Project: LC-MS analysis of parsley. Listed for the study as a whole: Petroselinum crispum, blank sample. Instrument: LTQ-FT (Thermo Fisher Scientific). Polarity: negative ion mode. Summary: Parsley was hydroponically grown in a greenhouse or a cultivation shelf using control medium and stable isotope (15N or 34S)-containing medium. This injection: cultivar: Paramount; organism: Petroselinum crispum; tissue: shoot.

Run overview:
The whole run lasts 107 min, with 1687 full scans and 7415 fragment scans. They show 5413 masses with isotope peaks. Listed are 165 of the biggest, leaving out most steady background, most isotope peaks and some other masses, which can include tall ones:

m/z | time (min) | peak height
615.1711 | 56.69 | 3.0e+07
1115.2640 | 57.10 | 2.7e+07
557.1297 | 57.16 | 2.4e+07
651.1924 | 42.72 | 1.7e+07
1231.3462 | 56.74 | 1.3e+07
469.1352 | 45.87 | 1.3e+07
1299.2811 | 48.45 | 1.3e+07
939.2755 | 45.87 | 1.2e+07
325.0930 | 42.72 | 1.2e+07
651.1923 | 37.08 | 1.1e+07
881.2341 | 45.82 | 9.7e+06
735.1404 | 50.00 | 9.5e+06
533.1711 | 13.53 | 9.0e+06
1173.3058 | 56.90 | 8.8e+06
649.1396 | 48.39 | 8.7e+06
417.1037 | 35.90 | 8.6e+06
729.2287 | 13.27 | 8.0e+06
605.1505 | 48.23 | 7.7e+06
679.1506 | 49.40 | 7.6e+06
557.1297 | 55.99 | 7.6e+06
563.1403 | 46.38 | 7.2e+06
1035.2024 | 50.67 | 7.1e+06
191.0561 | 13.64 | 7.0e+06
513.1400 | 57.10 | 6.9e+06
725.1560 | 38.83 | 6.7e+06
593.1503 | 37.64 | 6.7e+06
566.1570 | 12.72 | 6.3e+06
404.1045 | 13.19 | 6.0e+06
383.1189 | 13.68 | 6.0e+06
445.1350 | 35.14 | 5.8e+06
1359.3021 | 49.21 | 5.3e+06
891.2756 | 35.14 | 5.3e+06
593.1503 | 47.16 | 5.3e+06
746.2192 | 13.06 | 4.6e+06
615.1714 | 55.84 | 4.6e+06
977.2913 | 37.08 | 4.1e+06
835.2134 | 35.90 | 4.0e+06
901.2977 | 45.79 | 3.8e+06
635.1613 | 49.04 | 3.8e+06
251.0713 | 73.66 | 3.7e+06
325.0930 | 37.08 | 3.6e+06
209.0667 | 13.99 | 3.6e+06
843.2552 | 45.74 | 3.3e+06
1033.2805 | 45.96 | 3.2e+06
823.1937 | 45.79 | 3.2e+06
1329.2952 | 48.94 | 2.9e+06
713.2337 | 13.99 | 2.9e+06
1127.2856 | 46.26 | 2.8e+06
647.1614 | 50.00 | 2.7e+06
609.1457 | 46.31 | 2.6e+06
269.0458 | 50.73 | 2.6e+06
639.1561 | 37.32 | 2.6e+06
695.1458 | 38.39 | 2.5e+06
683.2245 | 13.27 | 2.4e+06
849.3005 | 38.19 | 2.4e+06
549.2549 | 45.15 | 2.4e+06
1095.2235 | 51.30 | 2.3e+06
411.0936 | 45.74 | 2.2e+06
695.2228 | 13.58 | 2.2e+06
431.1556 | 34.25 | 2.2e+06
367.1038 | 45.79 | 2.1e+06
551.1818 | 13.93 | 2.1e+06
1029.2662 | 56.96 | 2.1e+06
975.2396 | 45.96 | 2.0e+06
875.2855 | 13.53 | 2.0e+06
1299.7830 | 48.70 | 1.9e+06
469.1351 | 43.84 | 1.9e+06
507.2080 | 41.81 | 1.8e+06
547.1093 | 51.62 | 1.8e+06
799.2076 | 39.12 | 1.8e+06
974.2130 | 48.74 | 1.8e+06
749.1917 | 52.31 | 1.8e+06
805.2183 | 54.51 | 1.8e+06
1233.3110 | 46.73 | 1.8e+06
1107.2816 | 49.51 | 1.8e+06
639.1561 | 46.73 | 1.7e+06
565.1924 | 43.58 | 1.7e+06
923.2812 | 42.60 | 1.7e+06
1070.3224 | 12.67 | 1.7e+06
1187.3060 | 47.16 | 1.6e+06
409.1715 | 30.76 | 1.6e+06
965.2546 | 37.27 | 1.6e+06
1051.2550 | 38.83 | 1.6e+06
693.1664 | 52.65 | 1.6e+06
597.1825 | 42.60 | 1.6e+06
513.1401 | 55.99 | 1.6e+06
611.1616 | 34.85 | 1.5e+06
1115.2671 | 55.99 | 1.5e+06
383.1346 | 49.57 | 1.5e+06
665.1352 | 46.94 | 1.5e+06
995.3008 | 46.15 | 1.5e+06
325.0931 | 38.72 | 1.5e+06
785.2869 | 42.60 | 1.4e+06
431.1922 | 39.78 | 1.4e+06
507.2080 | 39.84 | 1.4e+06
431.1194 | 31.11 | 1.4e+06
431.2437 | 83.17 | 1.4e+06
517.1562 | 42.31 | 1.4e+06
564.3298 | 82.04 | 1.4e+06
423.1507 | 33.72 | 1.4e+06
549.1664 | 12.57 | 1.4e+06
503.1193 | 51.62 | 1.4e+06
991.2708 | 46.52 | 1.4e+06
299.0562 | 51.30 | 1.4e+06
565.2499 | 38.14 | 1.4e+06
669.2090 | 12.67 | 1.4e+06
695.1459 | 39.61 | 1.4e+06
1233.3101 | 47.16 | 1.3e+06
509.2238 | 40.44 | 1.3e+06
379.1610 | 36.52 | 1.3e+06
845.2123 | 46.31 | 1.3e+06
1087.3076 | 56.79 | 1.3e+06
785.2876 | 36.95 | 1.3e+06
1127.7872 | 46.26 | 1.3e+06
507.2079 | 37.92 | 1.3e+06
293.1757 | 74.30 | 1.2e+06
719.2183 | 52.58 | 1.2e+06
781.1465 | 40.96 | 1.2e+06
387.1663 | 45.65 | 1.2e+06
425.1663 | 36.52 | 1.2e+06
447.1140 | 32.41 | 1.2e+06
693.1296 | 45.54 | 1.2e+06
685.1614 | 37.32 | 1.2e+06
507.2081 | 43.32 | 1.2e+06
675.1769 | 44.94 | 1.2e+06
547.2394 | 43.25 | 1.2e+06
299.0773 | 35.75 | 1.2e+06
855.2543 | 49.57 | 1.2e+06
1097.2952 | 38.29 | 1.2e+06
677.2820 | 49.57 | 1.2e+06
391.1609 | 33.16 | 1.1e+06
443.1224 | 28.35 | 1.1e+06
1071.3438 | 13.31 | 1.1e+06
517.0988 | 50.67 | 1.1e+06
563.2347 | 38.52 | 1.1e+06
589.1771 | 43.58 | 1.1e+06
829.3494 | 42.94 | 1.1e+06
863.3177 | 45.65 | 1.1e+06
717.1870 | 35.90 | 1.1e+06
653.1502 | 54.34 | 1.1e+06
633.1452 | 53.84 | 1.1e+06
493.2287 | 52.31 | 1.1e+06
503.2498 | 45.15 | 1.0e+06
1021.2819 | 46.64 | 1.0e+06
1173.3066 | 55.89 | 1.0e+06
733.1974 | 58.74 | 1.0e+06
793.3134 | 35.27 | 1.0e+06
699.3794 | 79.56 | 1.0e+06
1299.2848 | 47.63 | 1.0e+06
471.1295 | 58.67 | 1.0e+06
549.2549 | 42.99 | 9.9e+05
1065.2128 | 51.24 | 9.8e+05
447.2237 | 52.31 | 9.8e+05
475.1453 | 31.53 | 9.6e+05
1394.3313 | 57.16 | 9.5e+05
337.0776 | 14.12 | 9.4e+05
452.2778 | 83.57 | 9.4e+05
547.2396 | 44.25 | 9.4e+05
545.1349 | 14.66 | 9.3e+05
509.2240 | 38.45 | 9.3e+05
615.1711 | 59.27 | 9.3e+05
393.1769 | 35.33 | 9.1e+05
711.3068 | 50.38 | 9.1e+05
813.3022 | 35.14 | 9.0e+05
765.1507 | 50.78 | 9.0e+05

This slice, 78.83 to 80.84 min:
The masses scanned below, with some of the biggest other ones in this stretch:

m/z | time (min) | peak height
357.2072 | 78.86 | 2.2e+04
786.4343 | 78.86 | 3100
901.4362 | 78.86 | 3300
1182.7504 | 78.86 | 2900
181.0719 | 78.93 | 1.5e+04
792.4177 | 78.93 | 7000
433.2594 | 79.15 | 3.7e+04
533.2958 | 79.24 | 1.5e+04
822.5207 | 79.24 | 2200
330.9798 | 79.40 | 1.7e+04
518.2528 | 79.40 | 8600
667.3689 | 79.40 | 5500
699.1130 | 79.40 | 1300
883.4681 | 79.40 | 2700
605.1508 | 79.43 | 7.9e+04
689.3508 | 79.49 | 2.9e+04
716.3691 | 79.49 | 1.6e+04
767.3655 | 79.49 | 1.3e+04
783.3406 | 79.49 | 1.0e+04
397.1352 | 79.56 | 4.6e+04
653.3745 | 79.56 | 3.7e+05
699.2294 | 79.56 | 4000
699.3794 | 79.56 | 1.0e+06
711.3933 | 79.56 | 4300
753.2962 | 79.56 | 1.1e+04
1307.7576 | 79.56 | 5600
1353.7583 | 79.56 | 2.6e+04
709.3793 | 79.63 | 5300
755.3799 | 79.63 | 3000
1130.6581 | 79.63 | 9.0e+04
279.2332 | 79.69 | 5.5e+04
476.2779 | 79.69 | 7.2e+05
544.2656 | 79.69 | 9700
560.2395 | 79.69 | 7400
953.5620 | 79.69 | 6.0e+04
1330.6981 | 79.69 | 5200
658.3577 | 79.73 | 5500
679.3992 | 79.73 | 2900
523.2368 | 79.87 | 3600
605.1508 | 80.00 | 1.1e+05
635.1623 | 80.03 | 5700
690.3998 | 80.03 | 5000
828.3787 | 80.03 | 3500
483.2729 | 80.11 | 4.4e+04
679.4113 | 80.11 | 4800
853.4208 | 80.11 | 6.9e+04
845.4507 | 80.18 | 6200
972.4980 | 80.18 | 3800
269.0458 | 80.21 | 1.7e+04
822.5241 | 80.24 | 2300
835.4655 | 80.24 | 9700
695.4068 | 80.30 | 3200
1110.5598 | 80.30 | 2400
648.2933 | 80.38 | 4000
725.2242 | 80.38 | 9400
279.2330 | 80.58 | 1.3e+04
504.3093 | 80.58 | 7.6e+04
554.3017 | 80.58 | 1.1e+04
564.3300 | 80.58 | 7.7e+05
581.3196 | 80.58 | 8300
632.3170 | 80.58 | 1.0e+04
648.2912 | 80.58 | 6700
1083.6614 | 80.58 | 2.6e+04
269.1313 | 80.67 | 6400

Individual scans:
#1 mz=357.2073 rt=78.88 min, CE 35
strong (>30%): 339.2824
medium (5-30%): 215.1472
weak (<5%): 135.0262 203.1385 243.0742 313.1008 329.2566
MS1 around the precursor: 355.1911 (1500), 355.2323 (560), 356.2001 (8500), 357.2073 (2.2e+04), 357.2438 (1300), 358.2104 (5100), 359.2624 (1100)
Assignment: Ion formula probably C22H29O4-. This scan alone may not settle the call. Much of the strong signal is not assigned to this ion.

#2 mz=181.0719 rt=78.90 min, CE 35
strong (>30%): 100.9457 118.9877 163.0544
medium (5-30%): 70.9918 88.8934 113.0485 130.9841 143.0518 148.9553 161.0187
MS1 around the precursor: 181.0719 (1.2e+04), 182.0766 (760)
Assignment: Ion formula probably C6H13O6-. Much of the strong signal is not assigned to this ion.

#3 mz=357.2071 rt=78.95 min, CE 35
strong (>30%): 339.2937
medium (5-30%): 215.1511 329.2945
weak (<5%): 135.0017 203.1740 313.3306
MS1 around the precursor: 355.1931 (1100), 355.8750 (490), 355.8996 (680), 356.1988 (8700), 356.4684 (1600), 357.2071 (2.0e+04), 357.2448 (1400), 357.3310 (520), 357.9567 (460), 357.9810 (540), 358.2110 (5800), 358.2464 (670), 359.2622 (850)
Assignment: Ion formula probably C22H29O4-. This scan alone may not settle the call. Much of the strong signal is not assigned to this ion.

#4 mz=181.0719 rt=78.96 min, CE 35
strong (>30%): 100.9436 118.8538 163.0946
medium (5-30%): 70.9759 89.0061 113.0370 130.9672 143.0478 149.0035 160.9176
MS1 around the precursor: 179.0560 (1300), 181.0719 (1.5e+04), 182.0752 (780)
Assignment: Ion formula probably C6H13O6-. This scan alone may not settle the call. Much of the strong signal is not assigned to this ion.

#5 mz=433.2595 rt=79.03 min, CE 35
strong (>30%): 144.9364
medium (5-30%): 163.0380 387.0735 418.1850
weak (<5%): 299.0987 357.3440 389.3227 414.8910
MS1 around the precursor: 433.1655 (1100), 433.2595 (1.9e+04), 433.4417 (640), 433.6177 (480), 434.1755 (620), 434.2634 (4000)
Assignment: Ion formula probably C25H37O6-. This scan alone may not settle the call. Much of the strong signal is not assigned to this ion.

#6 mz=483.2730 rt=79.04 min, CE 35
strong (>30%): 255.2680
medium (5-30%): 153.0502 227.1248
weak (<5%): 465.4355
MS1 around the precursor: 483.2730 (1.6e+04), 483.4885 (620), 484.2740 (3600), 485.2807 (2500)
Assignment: Ion formula probably C22H44O9P-. This scan alone may not settle the call.

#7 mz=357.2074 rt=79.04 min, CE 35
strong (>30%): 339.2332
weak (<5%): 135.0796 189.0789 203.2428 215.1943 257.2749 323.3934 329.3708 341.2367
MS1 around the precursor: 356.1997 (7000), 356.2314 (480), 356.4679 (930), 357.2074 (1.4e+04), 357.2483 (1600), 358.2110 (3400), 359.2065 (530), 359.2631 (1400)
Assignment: Ion formula probably C22H29O4-. This scan alone may not settle the call. Much of the strong signal is not assigned to this ion.

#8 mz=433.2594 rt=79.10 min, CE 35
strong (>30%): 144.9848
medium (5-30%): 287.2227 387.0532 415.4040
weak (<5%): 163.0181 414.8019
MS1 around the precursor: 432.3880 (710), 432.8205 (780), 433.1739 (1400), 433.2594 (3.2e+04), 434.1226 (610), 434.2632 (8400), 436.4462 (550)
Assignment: Ion formula probably C25H37O6-. This scan alone may not settle the call. Much of the strong signal is not assigned to this ion.

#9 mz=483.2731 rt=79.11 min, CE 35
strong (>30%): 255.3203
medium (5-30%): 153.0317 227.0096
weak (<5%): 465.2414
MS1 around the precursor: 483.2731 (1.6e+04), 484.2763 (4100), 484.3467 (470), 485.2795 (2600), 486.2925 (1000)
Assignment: Ion formula probably C22H44O9P-. This scan alone may not settle the call. Much of the strong signal is not assigned to this ion.

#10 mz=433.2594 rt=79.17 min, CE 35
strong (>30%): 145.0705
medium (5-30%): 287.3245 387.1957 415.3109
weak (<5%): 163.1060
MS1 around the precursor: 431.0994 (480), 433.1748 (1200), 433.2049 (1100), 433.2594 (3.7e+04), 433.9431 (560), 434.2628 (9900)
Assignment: Ion formula probably C25H37O6-. This scan alone may not settle the call.

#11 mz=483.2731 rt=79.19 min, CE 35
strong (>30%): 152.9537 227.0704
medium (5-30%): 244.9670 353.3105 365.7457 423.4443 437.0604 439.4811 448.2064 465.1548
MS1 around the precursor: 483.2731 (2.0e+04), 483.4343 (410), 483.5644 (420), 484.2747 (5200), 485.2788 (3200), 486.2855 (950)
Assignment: Ion formula probably C22H44O9P-. This scan alone may not settle the call. Much of the strong signal is not assigned to this ion.

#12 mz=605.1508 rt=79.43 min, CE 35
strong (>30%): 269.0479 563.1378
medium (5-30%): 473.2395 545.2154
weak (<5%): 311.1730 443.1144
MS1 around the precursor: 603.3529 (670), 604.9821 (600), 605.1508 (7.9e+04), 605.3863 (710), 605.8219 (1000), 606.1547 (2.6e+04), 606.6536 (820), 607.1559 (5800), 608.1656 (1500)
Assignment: Ion formula probably C28H29O15-. This scan alone may not settle the call.

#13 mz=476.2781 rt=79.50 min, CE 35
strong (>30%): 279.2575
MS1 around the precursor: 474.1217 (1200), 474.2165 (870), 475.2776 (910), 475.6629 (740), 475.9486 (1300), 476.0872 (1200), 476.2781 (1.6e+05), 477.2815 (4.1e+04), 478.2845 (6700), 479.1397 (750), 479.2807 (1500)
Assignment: A weak lead: LPE 18:2, C23H44NO7P, [M-H]-. This scan alone may not settle the call. Confidence 0.67.

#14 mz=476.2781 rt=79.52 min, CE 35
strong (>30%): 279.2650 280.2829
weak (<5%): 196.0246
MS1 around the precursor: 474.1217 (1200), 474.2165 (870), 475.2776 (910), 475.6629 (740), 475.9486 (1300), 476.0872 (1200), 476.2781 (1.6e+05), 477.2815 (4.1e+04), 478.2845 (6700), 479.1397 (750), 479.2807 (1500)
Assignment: Ion formula probably C23H43NO7P-. This scan alone may not settle the call.

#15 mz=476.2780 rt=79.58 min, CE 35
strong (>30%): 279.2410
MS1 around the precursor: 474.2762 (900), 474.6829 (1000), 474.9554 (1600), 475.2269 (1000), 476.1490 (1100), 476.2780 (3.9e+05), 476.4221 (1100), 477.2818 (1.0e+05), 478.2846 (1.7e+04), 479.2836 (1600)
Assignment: Ion formula probably C23H43NO7P-. This scan alone may not settle the call.

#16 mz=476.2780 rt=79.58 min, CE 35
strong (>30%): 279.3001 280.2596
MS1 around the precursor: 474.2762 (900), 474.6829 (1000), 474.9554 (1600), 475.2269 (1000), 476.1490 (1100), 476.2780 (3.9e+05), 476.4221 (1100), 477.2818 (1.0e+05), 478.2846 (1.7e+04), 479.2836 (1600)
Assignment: Ion formula probably C23H43NO7P-. This scan alone may not settle the call.

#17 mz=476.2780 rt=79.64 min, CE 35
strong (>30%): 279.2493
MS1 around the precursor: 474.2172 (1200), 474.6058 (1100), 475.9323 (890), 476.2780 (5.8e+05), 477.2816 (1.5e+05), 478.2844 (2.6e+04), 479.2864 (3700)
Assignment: Ion formula probably C23H43NO7P-. This scan alone may not settle the call.

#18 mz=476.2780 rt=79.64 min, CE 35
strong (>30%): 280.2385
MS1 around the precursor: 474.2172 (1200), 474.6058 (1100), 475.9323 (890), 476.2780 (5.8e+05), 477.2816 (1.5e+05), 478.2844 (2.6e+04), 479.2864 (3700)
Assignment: Ion formula probably C23H43NO7P-. This scan alone may not settle the call.

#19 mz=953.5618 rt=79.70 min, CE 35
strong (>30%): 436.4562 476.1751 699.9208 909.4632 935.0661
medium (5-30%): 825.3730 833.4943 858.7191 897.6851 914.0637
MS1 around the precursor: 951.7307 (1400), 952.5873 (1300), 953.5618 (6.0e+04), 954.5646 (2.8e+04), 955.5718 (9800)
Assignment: Ion formula probably C46H87N2O14P2-. Another ion of the same compound would help confirm this. Much of the strong signal is not assigned to this ion.

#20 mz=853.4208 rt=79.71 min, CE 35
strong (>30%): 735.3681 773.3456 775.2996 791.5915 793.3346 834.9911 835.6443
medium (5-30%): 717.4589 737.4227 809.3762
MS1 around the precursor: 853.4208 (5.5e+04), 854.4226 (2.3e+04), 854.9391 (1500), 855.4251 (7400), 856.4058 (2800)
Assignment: Ion formula probably C43H65O17-. This scan alone may not settle the call. Much of the strong signal is not assigned to this ion.

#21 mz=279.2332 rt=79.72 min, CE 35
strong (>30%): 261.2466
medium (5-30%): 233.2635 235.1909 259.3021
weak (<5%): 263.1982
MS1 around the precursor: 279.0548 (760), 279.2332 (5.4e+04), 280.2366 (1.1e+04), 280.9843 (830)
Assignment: Ion formula probably C18H31O2-. Much of the strong signal is not assigned to this ion.

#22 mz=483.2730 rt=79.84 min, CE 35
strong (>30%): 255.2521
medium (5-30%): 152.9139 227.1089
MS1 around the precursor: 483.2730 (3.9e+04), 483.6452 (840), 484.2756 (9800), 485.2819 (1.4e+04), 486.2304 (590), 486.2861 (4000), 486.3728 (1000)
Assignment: Ion formula probably C22H44O9P-. This scan alone may not settle the call. Much of the strong signal is not assigned to this ion.

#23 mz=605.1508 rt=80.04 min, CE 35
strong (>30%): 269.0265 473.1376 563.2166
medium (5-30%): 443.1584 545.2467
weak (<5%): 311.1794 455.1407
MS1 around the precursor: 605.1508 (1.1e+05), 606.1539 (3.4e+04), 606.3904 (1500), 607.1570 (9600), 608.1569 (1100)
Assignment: Ion formula probably C28H29O15-. This scan alone may not settle the call. Much of the strong signal is not assigned to this ion.

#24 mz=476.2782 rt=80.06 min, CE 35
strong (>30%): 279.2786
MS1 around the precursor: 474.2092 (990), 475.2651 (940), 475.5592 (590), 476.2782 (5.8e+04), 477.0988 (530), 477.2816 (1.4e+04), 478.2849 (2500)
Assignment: Ion formula probably C23H43NO7P-. This scan alone may not settle the call.

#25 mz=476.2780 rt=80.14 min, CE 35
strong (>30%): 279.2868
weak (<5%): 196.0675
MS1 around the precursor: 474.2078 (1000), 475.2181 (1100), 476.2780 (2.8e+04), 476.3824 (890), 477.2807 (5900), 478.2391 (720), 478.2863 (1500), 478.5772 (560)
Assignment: Ion formula probably C23H43NO7P-. This scan alone may not settle the call. Much of the strong signal is not assigned to this ion.

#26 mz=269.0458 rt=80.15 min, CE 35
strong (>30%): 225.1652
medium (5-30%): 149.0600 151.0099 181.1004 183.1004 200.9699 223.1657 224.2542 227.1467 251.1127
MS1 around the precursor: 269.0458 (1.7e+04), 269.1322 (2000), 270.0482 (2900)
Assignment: Ion formula probably C15H9O5-. Much of the strong signal is not assigned to this ion.

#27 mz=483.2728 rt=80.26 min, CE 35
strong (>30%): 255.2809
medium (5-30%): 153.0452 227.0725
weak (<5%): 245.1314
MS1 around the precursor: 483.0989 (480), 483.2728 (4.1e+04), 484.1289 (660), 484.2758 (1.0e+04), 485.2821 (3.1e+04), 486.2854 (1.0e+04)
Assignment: Ion formula probably C22H44O9P-. This scan alone may not settle the call. Much of the strong signal is not assigned to this ion.

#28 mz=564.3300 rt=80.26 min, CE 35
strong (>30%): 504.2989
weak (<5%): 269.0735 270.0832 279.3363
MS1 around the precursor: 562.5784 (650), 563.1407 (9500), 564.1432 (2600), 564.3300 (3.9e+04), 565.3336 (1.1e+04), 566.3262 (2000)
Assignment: Ion formula probably C27H51NO9P-. This scan alone may not settle the call. Much of the strong signal is not assigned to this ion.

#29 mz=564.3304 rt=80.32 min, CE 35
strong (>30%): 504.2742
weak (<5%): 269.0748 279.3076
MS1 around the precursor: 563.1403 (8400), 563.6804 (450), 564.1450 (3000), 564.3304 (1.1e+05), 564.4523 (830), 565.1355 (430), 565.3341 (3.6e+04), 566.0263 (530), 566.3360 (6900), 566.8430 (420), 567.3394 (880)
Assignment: Ion formula probably C27H51NO9P-. This scan alone may not settle the call. Confidence 0.86.
Fragment ions: 504.2742 C24H43NO8P-

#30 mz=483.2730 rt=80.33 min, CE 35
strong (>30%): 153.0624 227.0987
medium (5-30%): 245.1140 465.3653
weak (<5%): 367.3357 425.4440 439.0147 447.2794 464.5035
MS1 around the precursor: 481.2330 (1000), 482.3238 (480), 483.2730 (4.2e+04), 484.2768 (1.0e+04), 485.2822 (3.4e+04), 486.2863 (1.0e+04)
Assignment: Ion formula probably C22H44O9P-. This scan alone may not settle the call.

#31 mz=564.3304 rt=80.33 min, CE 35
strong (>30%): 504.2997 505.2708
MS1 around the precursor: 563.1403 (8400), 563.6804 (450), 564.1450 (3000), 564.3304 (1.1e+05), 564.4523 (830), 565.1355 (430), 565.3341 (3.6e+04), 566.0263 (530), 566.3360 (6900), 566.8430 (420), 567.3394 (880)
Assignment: Ion formula probably C27H51NO9P-. This scan alone may not settle the call. Much of the strong signal is not assigned to this ion.

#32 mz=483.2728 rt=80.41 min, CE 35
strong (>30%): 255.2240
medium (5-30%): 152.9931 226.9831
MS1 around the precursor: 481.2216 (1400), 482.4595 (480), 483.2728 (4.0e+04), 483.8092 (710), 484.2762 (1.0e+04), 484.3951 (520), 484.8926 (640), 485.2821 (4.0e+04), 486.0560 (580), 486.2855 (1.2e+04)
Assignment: A weak lead: LPG 16:0, C22H45O9P, [M-H]-. Confidence 0.65.

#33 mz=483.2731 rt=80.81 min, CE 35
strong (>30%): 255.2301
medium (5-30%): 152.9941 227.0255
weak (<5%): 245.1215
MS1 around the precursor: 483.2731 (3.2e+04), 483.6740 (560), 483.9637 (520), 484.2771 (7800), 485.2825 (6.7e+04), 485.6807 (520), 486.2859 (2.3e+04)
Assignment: Ion formula probably C22H44O9P-. Much of the strong signal is not assigned to this ion.

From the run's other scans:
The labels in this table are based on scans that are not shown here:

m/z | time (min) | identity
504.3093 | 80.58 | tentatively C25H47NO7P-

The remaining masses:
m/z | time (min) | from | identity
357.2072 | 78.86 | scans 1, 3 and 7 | tentatively C22H29O4- (the spectrum may be mixed)
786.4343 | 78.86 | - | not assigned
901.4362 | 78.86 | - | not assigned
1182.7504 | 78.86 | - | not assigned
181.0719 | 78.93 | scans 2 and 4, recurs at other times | tentatively C6H13O6- (the spectrum may be mixed) (perhaps background, or a peak's tail)
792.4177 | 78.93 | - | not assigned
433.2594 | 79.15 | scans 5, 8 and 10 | tentatively C25H37O6- (the spectrum may be mixed)
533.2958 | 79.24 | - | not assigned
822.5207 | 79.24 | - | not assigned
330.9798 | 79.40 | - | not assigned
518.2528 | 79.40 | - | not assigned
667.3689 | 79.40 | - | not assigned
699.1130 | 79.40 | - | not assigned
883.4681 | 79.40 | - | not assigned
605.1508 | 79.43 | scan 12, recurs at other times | tentatively C28H29O15- (perhaps background, or a peak's tail)
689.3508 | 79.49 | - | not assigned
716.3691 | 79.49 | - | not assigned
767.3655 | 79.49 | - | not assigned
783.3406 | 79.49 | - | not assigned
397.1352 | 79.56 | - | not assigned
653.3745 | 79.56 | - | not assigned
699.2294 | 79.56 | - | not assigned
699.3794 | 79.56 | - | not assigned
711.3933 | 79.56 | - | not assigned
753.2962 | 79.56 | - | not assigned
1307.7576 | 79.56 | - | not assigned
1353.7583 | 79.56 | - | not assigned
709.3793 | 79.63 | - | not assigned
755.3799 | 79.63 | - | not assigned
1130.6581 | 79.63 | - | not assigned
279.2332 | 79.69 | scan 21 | tentatively C18H31O2- (the spectrum may be mixed)
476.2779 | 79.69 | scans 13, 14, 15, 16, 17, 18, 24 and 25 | tentatively LPE 18:2, C23H44NO7P [M-H]-
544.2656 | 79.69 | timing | probably [M-H+HCOONa]- of the molecule that gives 476.2779 (tentatively LPE 18:2)
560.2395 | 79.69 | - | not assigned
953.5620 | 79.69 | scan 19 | tentatively C46H87N2O14P2- (the spectrum may be mixed)
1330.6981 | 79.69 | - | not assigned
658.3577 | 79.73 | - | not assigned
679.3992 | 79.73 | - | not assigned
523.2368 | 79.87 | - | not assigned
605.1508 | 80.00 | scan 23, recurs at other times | tentatively C28H29O15- (the spectrum may be mixed) (perhaps background, or a peak's tail)
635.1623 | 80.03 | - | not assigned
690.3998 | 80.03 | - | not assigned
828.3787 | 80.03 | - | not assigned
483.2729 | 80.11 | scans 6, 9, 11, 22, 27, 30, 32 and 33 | tentatively LPG 16:0, C22H45O9P [M-H]-
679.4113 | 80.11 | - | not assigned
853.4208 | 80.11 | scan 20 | tentatively C43H65O17- (the spectrum may be mixed)
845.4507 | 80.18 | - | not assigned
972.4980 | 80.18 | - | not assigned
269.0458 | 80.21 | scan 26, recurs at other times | tentatively C15H9O5- (the spectrum may be mixed) (perhaps background, or a peak's tail)
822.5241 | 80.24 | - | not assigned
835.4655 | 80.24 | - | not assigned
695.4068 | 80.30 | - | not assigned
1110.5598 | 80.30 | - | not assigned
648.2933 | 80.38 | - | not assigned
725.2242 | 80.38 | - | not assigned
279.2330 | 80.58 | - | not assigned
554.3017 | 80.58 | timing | probably [M+Cl]- of the molecule that gives 564.3300 (tentatively C26H50NO7P)
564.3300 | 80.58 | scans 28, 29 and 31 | tentatively C27H51NO9P- (the spectrum may be mixed), which with 554.3017, 581.3196 and 632.3170 fits [M+HCOO]- of C26H50NO7P
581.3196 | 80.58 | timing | probably [M+NO3]- of the molecule that gives 564.3300 (tentatively C26H50NO7P)
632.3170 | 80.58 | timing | probably [M+HCOO+HCOONa]- of the molecule that gives 564.3300 (tentatively C26H50NO7P)
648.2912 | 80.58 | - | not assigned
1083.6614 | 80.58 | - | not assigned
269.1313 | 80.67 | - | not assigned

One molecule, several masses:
- At 79.69 min, 2 masses probably come from one molecule, tentatively LPE 18:2 (C23H44NO7P): 476.2779 [M-H]- and 544.2656 [M-H+HCOONa]-.
- At 80.58 min, 4 masses probably come from one molecule, C26H50NO7P: 564.3300 [M+HCOO]-, 554.3017 [M+Cl]-, 581.3196 [M+NO3]- and 632.3170 [M+HCOO+HCOONa]-.